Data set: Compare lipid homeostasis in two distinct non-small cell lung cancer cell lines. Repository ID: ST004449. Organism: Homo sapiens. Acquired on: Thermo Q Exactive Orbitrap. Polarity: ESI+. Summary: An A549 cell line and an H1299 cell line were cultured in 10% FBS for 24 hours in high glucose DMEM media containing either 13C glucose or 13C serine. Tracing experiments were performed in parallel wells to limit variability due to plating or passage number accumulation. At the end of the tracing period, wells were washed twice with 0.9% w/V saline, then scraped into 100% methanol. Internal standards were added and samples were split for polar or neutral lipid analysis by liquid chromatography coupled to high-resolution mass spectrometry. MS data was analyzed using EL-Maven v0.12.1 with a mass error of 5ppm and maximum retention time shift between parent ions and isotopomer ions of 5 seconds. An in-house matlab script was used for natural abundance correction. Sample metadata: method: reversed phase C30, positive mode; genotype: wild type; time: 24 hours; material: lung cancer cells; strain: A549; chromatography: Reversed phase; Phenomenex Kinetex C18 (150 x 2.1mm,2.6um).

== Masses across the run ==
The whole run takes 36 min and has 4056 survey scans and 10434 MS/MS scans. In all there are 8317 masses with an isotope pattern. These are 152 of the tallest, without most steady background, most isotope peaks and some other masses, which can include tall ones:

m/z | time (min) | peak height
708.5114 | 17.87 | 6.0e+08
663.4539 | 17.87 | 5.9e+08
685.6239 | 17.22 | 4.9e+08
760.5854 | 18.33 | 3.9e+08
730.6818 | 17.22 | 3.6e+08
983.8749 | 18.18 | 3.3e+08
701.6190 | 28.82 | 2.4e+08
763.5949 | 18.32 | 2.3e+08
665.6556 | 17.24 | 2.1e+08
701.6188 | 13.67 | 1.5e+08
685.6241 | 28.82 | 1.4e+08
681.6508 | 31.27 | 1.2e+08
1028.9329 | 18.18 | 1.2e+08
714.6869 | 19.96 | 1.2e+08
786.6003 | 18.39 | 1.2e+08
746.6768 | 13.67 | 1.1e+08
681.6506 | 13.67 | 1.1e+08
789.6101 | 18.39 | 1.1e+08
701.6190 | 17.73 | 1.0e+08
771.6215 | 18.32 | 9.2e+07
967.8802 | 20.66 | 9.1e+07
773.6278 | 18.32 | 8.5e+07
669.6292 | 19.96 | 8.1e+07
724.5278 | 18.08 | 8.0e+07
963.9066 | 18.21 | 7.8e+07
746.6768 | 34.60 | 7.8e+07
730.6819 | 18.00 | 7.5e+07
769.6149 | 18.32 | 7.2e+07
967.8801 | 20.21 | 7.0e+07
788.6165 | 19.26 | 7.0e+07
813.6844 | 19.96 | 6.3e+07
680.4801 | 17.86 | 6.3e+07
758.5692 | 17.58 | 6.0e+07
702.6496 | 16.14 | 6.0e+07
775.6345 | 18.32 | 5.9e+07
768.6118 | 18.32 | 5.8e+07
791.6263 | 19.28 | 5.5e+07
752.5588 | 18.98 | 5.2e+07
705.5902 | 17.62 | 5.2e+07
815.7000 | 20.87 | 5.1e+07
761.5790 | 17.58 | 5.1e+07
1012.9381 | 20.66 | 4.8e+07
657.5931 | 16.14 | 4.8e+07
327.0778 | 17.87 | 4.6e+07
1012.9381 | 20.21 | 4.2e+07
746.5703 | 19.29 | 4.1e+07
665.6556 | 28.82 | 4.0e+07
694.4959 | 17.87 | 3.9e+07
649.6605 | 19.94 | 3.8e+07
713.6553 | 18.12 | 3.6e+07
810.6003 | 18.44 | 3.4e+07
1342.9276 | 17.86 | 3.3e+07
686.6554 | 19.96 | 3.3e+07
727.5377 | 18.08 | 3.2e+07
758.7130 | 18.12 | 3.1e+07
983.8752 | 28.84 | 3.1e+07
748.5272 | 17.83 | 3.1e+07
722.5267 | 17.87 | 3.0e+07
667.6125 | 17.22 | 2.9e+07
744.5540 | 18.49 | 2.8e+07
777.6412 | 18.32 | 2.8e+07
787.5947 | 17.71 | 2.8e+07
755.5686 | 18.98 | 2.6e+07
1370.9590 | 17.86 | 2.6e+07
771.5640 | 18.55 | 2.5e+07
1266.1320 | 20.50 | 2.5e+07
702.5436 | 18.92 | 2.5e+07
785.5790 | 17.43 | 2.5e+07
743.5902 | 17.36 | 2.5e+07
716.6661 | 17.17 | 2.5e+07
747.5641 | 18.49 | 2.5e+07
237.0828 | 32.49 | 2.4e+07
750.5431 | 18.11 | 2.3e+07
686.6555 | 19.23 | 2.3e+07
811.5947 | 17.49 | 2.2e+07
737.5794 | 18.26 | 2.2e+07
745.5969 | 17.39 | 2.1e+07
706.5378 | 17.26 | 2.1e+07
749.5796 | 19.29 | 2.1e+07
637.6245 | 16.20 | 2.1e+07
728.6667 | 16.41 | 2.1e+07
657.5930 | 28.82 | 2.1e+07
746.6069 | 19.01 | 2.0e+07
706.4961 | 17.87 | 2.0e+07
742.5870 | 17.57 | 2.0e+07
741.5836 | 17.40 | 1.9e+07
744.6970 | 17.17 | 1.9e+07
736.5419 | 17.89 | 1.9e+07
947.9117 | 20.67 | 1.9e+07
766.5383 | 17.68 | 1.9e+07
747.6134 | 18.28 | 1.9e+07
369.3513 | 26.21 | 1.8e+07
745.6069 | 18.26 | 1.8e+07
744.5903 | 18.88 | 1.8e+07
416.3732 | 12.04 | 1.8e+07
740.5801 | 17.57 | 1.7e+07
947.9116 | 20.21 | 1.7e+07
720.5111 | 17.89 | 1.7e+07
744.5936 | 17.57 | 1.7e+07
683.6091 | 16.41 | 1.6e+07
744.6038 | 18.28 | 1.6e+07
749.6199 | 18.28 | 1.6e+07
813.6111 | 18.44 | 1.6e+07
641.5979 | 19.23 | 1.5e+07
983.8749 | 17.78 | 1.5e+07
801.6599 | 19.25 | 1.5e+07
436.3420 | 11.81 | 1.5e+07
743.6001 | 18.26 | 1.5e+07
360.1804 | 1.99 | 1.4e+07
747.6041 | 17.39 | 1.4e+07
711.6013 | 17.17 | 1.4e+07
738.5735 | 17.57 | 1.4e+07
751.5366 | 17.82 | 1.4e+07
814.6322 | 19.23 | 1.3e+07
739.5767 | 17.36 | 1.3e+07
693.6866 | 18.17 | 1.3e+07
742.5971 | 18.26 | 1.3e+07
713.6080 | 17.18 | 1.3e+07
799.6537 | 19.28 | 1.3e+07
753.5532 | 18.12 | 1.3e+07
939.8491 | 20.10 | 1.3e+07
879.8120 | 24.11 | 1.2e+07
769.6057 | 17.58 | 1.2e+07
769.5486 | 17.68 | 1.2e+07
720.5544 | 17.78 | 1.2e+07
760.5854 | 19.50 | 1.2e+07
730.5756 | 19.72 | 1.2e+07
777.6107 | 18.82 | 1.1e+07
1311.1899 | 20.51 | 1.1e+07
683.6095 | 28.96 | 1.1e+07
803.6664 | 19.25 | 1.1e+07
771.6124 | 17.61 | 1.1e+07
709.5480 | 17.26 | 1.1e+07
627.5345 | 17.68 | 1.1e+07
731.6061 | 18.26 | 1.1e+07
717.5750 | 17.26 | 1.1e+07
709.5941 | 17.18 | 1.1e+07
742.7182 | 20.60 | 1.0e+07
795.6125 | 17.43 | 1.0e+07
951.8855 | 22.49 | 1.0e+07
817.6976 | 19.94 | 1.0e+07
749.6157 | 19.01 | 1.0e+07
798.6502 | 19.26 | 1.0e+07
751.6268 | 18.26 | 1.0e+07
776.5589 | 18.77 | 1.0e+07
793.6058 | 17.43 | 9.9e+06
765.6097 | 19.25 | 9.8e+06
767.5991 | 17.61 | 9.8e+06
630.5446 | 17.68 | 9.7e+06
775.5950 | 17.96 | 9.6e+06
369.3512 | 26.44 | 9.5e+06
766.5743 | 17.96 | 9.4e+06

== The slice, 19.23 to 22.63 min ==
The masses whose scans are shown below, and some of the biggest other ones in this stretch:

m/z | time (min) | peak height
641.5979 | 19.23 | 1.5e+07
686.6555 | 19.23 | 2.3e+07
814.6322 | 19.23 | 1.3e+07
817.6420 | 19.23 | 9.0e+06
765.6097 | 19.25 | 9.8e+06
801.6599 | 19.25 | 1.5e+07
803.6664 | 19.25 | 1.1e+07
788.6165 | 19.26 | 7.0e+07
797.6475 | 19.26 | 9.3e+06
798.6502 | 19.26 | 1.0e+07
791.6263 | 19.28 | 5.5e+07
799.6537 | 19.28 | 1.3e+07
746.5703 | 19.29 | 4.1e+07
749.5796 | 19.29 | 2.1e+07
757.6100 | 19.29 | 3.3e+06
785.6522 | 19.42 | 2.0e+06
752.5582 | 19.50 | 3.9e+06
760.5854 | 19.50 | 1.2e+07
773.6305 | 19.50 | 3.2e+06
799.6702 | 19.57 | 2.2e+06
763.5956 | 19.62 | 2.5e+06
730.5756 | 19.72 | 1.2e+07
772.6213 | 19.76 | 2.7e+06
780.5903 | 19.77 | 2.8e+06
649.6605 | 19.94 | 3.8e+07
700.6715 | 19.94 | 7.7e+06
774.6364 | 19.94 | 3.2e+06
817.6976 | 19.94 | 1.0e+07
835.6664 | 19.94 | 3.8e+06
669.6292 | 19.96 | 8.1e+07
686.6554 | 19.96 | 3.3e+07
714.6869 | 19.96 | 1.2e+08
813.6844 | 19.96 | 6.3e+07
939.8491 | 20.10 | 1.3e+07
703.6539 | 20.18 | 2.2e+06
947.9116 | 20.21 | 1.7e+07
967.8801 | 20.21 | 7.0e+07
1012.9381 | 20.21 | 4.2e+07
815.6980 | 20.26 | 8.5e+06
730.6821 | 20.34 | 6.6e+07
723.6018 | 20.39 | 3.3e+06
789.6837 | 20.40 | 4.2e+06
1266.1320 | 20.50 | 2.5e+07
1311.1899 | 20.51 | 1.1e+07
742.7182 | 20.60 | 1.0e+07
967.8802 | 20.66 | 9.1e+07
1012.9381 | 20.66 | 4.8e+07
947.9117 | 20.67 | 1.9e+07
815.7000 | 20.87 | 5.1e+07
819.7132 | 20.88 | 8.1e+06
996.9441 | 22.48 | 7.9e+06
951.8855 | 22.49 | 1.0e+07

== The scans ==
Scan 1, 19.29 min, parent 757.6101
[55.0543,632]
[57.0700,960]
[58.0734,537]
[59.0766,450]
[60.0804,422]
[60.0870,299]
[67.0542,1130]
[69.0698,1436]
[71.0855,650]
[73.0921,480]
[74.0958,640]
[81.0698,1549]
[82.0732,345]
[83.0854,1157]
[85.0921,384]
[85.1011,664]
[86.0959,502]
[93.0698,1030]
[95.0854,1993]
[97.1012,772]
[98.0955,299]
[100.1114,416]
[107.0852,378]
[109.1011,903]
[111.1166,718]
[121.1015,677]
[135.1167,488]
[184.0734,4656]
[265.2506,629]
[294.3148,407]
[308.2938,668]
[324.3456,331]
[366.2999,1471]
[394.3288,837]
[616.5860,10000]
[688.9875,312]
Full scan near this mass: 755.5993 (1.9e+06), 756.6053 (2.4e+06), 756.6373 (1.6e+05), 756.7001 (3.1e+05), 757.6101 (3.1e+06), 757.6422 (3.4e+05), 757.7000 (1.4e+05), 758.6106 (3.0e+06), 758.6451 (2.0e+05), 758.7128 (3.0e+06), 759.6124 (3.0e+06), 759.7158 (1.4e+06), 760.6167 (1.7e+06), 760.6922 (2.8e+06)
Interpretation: Fragments with one fitting formula: 121.1015 C9H13+, 111.1166 C8H15+, 109.1011 C8H13+, 97.1012 C7H13+, 95.0854 C7H11+, 93.0698 C7H9+, 86.0959 C5H12N+, 85.1011 C6H13+, 83.0854 C6H11+, 81.0698 C6H9+, 74.0958 C4H12N+, 71.0855 C5H11+, 69.0698 C5H9+, 67.0542 C5H7+, 57.0700 C4H9+, 55.0543 C4H7+.

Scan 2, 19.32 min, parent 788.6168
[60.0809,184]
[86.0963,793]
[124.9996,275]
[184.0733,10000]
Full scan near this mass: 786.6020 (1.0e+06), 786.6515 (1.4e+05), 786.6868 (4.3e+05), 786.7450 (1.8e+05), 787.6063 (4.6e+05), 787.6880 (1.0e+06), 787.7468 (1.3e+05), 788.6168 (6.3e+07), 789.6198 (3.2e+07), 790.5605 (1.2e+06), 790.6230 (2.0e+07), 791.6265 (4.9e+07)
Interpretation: [M+H]+ of PC 36:1, C44H86NO8P. Estimated probability 0.96.
Assigned peaks: 86.0963 = C5H12N+ | 184.0733 = C5H15NO4P+

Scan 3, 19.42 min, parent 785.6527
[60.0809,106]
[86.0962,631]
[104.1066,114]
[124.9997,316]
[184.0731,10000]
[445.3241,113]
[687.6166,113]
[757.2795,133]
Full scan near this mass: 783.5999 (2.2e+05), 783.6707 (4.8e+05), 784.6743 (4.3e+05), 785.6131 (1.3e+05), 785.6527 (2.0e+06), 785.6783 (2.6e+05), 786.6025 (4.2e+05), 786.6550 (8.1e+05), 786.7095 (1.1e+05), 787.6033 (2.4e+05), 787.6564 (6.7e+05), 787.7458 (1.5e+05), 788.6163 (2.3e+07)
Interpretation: Lipid: SM 40:2;O2 (C45H89N2O6P, [M+H]+). Sum composition; the individual chains are not resolved.
Assigned peaks: 86.0962 = C5H12N+ | 184.0731 = C5H15NO4P+

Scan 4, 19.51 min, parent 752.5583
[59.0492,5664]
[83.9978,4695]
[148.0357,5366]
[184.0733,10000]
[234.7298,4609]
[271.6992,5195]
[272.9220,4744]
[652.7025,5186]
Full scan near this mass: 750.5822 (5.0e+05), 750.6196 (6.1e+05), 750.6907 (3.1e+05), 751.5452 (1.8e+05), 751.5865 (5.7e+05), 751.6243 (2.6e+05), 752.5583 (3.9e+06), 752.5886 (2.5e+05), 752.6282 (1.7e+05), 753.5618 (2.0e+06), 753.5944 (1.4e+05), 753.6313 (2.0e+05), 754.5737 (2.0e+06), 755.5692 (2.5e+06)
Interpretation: Tentative composition C43H79NO7P+.

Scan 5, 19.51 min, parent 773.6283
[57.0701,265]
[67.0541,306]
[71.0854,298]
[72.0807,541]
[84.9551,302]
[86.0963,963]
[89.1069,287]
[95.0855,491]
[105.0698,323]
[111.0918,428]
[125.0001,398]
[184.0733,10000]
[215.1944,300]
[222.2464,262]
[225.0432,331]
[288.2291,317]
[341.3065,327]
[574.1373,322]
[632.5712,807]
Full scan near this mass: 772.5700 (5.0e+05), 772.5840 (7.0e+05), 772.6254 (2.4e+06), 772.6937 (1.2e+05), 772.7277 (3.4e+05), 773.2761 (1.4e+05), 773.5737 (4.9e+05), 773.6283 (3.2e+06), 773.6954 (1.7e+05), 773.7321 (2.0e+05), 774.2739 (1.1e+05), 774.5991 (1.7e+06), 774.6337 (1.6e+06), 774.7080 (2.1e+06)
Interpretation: Fragments with one fitting formula: 86.0963 C5H12N+, 72.0807 C4H10N+.

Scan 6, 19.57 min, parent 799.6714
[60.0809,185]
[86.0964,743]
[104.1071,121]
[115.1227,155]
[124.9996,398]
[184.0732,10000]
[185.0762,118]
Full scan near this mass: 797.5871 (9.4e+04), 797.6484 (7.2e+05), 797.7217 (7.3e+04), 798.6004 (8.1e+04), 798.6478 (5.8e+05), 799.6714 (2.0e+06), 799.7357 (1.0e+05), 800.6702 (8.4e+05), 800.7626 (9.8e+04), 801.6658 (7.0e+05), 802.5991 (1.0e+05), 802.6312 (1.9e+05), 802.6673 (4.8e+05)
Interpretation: Level 3: SM 41:2;O2 | C46H91N2O6P | [M+H]+. Sum composition; the individual chains are not resolved.
Assigned peaks: 86.0964 = C5H12N+ | 184.0732 = C5H15NO4P+

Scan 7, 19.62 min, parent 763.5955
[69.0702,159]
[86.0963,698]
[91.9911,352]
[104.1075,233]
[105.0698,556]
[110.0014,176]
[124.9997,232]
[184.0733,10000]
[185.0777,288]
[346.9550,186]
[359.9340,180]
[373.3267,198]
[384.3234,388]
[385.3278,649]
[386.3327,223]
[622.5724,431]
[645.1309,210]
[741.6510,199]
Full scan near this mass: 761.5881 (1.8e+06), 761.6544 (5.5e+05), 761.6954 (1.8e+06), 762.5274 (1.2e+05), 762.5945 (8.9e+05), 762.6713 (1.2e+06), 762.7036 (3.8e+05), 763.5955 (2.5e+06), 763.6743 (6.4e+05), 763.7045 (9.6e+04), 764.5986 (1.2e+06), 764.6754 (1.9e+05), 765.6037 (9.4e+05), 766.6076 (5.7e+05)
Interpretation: Fragments with one fitting formula: 105.0698 C8H9+, 86.0963 C5H12N+.

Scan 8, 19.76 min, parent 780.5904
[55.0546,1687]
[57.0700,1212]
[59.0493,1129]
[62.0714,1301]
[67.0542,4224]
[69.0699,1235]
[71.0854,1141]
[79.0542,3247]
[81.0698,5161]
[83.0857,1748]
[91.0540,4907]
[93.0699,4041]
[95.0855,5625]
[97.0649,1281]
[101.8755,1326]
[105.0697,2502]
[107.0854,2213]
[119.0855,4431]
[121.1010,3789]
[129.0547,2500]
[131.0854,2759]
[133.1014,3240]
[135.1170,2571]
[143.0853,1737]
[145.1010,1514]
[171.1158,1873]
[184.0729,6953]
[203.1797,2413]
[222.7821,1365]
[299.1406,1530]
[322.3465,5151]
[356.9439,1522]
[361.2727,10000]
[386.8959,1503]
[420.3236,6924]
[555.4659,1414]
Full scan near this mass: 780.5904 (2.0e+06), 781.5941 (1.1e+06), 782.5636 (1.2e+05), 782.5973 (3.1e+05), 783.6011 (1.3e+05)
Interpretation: The ion is C45H83NO7P+. Estimated probability 1.00. Class: Glycerophospholipids.
Assigned peaks: 55.0546 = C4H7+ | 57.0700 = C4H9+ | 59.0493 = C3H7O+ | 67.0542 = C5H7+ | 69.0699 = C5H9+ | 71.0854 = C5H11+ | 79.0542 = C6H7+ | 81.0698 = C6H9+ | 83.0857 = C6H11+ | 91.0540 = C7H7+ | 93.0699 = C7H9+ | 95.0855 = C7H11+ | 97.0649 = C6H9O+ | 105.0697 = C8H9+ | 107.0854 = C8H11+ | 119.0855 = C9H11+ | 121.1010 = C9H13+ | 129.0547 = C6H9O3+ | 131.0854 = C10H11+ | 133.1014 = C10H13+ | 135.1170 = C10H15+ | 143.0853 = C11H11+ | 145.1010 = C11H13+ | 171.1158 = C13H15+ | 184.0729 = C5H15NO4P+ | 203.1797 = C15H23+ | 299.1406 = C15H24O4P+ | 322.3465 = C22H44N+ | 361.2727 = C23H37O3+

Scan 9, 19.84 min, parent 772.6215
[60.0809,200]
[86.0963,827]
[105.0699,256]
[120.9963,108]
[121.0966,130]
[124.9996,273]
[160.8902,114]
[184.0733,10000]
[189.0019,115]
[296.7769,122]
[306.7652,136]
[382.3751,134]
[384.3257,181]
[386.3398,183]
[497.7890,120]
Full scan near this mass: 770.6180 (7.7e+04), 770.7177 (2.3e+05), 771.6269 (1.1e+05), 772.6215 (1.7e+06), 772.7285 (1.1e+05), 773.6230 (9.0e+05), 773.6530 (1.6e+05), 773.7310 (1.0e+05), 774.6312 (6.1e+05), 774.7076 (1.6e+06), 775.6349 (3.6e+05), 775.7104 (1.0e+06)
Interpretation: ether phosphatidylcholine; PC O-36:2; C44H86NO7P; [M+H]+. Only the total of carbons and double bonds is known.
Assigned peaks: 86.0963 = C5H12N+ | 184.0733 = C5H15NO4P+

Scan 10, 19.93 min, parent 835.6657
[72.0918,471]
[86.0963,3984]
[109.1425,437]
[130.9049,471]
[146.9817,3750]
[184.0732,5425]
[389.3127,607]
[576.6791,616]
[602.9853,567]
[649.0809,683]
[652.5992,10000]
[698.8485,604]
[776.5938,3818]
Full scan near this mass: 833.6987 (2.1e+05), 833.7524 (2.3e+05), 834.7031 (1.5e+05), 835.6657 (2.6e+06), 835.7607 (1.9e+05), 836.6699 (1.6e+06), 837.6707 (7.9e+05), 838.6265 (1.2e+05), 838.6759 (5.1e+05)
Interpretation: [M+Na]+ of SM 42:2;O2, C47H93N2O6P. Estimated probability 0.92.
Assigned peaks: 86.0963 = C5H12N+ | 146.9817 = C2H5NaO4P+ | 389.3127 = C22H42N2NaO2+ | 776.5938 = C44H84NNaO6P+ (loss of C3H9N)

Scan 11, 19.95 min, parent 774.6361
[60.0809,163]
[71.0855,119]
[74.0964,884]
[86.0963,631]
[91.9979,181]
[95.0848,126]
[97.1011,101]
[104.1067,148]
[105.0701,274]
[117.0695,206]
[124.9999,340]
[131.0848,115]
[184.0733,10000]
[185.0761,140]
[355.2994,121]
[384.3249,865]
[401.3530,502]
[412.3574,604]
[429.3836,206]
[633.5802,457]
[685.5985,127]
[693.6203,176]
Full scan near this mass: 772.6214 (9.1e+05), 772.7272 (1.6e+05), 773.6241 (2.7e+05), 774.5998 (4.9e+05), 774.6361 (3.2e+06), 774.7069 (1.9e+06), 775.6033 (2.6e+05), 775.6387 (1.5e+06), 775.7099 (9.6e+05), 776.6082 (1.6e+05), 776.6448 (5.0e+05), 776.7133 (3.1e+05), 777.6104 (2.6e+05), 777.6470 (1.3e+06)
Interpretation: Level 3: PC O-36:1 | C44H88NO7P | [M+H]+.
Assigned peaks: 74.0964 = C4H12N+ | 86.0963 = C5H12N+ | 184.0733 = C5H15NO4P+ | 384.3249 = C26H42NO+ | 412.3574 = C28H46NO+ | 633.5802 = C41H77O4+

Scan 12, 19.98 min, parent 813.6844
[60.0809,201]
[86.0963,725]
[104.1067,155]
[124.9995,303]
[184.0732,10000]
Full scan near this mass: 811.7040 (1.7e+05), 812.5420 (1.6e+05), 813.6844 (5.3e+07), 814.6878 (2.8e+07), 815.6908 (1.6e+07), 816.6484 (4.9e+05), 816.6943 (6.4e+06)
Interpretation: Elutes with scan 10, and the two masses fit one molecule, C47H93N2O6P, as [M+Na]+ there and [M+H]+ here. Fragments are those of a sphingomyelin. Mass fits SM 42:2;O2, C47H93N2O6P, as [M+H]+. Sum composition; the individual chains are not resolved.
Assigned peaks: 86.0963 = C5H12N+ | 184.0732 = C5H15NO4P+

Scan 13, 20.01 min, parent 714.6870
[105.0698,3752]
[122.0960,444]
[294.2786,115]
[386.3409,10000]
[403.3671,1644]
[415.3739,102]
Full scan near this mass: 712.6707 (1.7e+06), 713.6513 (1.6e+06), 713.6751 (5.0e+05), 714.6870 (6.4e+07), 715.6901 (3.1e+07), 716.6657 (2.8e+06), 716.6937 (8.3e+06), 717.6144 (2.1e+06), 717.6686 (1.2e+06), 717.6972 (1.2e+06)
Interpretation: The ion is best explained as C46H88N3O2+.
Assigned peaks: 105.0698 = C8H9+ | 122.0960 = C8H12N+ | 386.3409 = C26H44NO+ | 403.3671 = C26H47N2O+

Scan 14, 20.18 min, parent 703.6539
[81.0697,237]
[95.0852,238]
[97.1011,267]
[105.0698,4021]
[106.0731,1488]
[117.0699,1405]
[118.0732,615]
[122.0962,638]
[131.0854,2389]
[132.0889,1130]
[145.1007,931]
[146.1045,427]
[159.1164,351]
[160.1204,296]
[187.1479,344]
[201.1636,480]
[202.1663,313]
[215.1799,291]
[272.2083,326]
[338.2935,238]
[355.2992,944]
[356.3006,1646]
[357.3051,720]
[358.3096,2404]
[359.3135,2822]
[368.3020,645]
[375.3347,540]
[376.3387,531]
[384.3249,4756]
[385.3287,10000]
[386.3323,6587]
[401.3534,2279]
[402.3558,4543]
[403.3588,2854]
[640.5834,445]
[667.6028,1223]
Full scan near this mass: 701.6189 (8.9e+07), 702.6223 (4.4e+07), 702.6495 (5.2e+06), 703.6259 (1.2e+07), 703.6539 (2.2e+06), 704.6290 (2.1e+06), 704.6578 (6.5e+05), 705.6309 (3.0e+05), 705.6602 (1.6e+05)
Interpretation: Fragments with one fitting formula: 145.1007 C11H13+, 131.0854 C10H11+, 122.0962 C8H12N+, 117.0699 C9H9+, 105.0698 C8H9+. The spectrum may be mixed.

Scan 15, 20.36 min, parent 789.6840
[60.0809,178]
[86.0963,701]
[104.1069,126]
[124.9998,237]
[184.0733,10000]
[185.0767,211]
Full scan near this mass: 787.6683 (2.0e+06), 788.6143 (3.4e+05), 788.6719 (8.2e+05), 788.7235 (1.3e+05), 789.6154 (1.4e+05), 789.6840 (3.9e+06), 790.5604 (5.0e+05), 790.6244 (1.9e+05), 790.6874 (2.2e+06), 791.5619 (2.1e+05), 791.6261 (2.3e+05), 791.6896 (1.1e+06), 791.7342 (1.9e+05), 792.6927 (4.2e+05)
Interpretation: Fragments are those of a sphingomyelin. Mass fits SM 40:0;O2, C45H93N2O6P, as [M+H]+. Sum composition; the individual chains are not resolved.
Assigned peaks: 86.0963 = C5H12N+ | 184.0733 = C5H15NO4P+

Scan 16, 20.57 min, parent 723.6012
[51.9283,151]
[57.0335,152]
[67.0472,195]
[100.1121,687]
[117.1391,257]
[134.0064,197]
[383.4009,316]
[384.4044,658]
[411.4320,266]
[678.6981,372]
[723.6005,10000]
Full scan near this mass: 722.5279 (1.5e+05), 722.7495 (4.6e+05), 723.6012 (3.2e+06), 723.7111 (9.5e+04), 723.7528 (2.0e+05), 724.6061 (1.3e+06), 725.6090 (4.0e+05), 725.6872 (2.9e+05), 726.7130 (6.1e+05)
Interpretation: Fragments with one fitting formula: 117.1391 C6H17N2+, 100.1121 C6H14N+, 57.0335 C3H5O+.

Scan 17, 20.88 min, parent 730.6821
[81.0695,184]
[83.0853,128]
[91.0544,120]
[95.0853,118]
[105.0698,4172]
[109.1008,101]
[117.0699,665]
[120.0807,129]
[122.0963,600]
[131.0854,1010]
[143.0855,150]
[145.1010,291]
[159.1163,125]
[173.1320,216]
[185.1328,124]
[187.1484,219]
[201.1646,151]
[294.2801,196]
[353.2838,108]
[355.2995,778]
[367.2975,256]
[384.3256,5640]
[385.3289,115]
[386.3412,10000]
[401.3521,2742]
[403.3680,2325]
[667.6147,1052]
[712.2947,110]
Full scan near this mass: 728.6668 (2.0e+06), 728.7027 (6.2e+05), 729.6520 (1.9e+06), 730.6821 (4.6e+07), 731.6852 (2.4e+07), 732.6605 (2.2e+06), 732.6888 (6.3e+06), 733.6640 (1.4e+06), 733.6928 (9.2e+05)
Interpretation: Fragments with one fitting formula: 131.0854 C10H11+, 122.0963 C8H12N+, 117.0699 C9H9+, 105.0698 C8H9+. Candidate ion formulas, none certain: C46H88N3O3+, score 0.28.

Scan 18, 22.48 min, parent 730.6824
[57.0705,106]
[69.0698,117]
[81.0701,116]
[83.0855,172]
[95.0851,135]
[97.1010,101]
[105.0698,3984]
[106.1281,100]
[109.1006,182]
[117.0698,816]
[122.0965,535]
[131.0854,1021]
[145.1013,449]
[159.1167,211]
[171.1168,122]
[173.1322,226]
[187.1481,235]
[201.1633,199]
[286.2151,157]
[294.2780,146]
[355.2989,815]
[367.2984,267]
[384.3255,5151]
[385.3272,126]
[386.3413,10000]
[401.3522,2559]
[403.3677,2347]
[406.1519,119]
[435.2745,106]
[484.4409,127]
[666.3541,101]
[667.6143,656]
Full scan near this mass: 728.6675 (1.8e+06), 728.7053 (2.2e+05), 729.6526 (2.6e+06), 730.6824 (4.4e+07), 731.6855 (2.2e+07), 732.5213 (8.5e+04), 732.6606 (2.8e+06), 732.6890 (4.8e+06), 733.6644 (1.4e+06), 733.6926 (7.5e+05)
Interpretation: Fragments with one fitting formula: 131.0854 C10H11+, 122.0965 C8H12N+, 117.0698 C9H9+, 105.0698 C8H9+. Candidate ion formulas, none certain: C46H88N3O3+, score 0.22.

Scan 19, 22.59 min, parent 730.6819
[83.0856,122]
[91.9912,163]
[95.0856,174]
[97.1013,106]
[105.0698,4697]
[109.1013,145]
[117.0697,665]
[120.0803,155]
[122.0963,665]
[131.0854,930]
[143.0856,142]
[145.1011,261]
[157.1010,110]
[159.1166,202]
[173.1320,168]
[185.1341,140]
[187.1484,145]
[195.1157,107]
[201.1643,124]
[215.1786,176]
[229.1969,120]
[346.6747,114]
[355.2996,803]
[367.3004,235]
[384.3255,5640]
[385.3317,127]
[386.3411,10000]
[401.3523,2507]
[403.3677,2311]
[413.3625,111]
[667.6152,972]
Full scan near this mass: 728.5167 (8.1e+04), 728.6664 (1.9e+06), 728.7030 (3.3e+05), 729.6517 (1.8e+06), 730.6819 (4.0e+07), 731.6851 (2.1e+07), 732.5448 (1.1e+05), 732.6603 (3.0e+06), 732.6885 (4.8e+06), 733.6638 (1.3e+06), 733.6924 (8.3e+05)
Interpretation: Fragments with one fitting formula: 131.0854 C10H11+, 122.0963 C8H12N+, 117.0697 C9H9+, 105.0698 C8H9+. Candidate ion formulas, none certain: C46H88N3O3+, score 0.35.

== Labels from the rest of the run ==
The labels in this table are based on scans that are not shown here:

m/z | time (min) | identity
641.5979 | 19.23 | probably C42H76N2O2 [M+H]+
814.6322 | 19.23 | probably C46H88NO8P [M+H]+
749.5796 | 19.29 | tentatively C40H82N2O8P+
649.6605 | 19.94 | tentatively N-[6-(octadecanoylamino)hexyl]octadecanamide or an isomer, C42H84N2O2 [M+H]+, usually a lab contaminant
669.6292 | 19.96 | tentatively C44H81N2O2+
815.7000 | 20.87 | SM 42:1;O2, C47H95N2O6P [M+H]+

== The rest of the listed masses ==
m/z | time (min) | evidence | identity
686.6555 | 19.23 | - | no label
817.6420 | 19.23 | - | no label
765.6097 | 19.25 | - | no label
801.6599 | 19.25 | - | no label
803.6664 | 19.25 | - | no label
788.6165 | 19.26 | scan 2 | PC 36:1, C44H86NO8P [M+H]+
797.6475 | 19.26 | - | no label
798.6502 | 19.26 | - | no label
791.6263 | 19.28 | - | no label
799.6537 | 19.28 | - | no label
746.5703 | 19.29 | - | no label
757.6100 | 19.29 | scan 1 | no label
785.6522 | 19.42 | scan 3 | SM 40:2;O2, C45H89N2O6P [M+H]+
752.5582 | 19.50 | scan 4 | tentatively C43H79NO7P+
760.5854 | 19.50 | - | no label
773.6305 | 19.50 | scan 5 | no label
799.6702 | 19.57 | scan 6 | SM 41:2;O2, C46H91N2O6P [M+H]+
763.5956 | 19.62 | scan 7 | no label
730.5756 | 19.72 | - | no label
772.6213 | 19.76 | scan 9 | PC O-36:2, C44H86NO7P [M+H]+
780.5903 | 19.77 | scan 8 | C45H83NO7P+
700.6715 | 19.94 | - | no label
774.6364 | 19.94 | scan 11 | PC O-36:1, C44H88NO7P [M+H]+
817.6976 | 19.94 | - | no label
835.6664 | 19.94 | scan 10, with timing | probably [M+Na]+ of the molecule that gives 813.6844 (SM 42:2;O2)
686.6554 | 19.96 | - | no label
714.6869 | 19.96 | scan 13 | C46H88N3O2+
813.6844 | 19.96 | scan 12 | SM 42:2;O2, C47H93N2O6P [M+H]+
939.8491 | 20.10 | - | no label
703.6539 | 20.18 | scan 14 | no label
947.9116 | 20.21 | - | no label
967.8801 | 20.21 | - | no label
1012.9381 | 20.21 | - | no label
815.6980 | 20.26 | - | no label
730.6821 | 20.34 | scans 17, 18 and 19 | no label
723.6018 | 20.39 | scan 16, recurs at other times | no label (perhaps background, or a peak's tail)
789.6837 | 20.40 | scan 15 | SM 40:0;O2, C45H93N2O6P [M+H]+
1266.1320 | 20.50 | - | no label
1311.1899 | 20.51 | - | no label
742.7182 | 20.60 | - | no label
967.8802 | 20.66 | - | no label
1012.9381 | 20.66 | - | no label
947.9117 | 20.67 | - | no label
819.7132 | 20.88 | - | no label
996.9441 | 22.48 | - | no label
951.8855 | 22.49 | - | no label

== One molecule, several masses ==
- At 19.96 min, 2 masses probably come from one molecule, SM 42:2;O2 (C47H93N2O6P): 813.6844 [M+H]+ and 835.6664 [M+Na]+.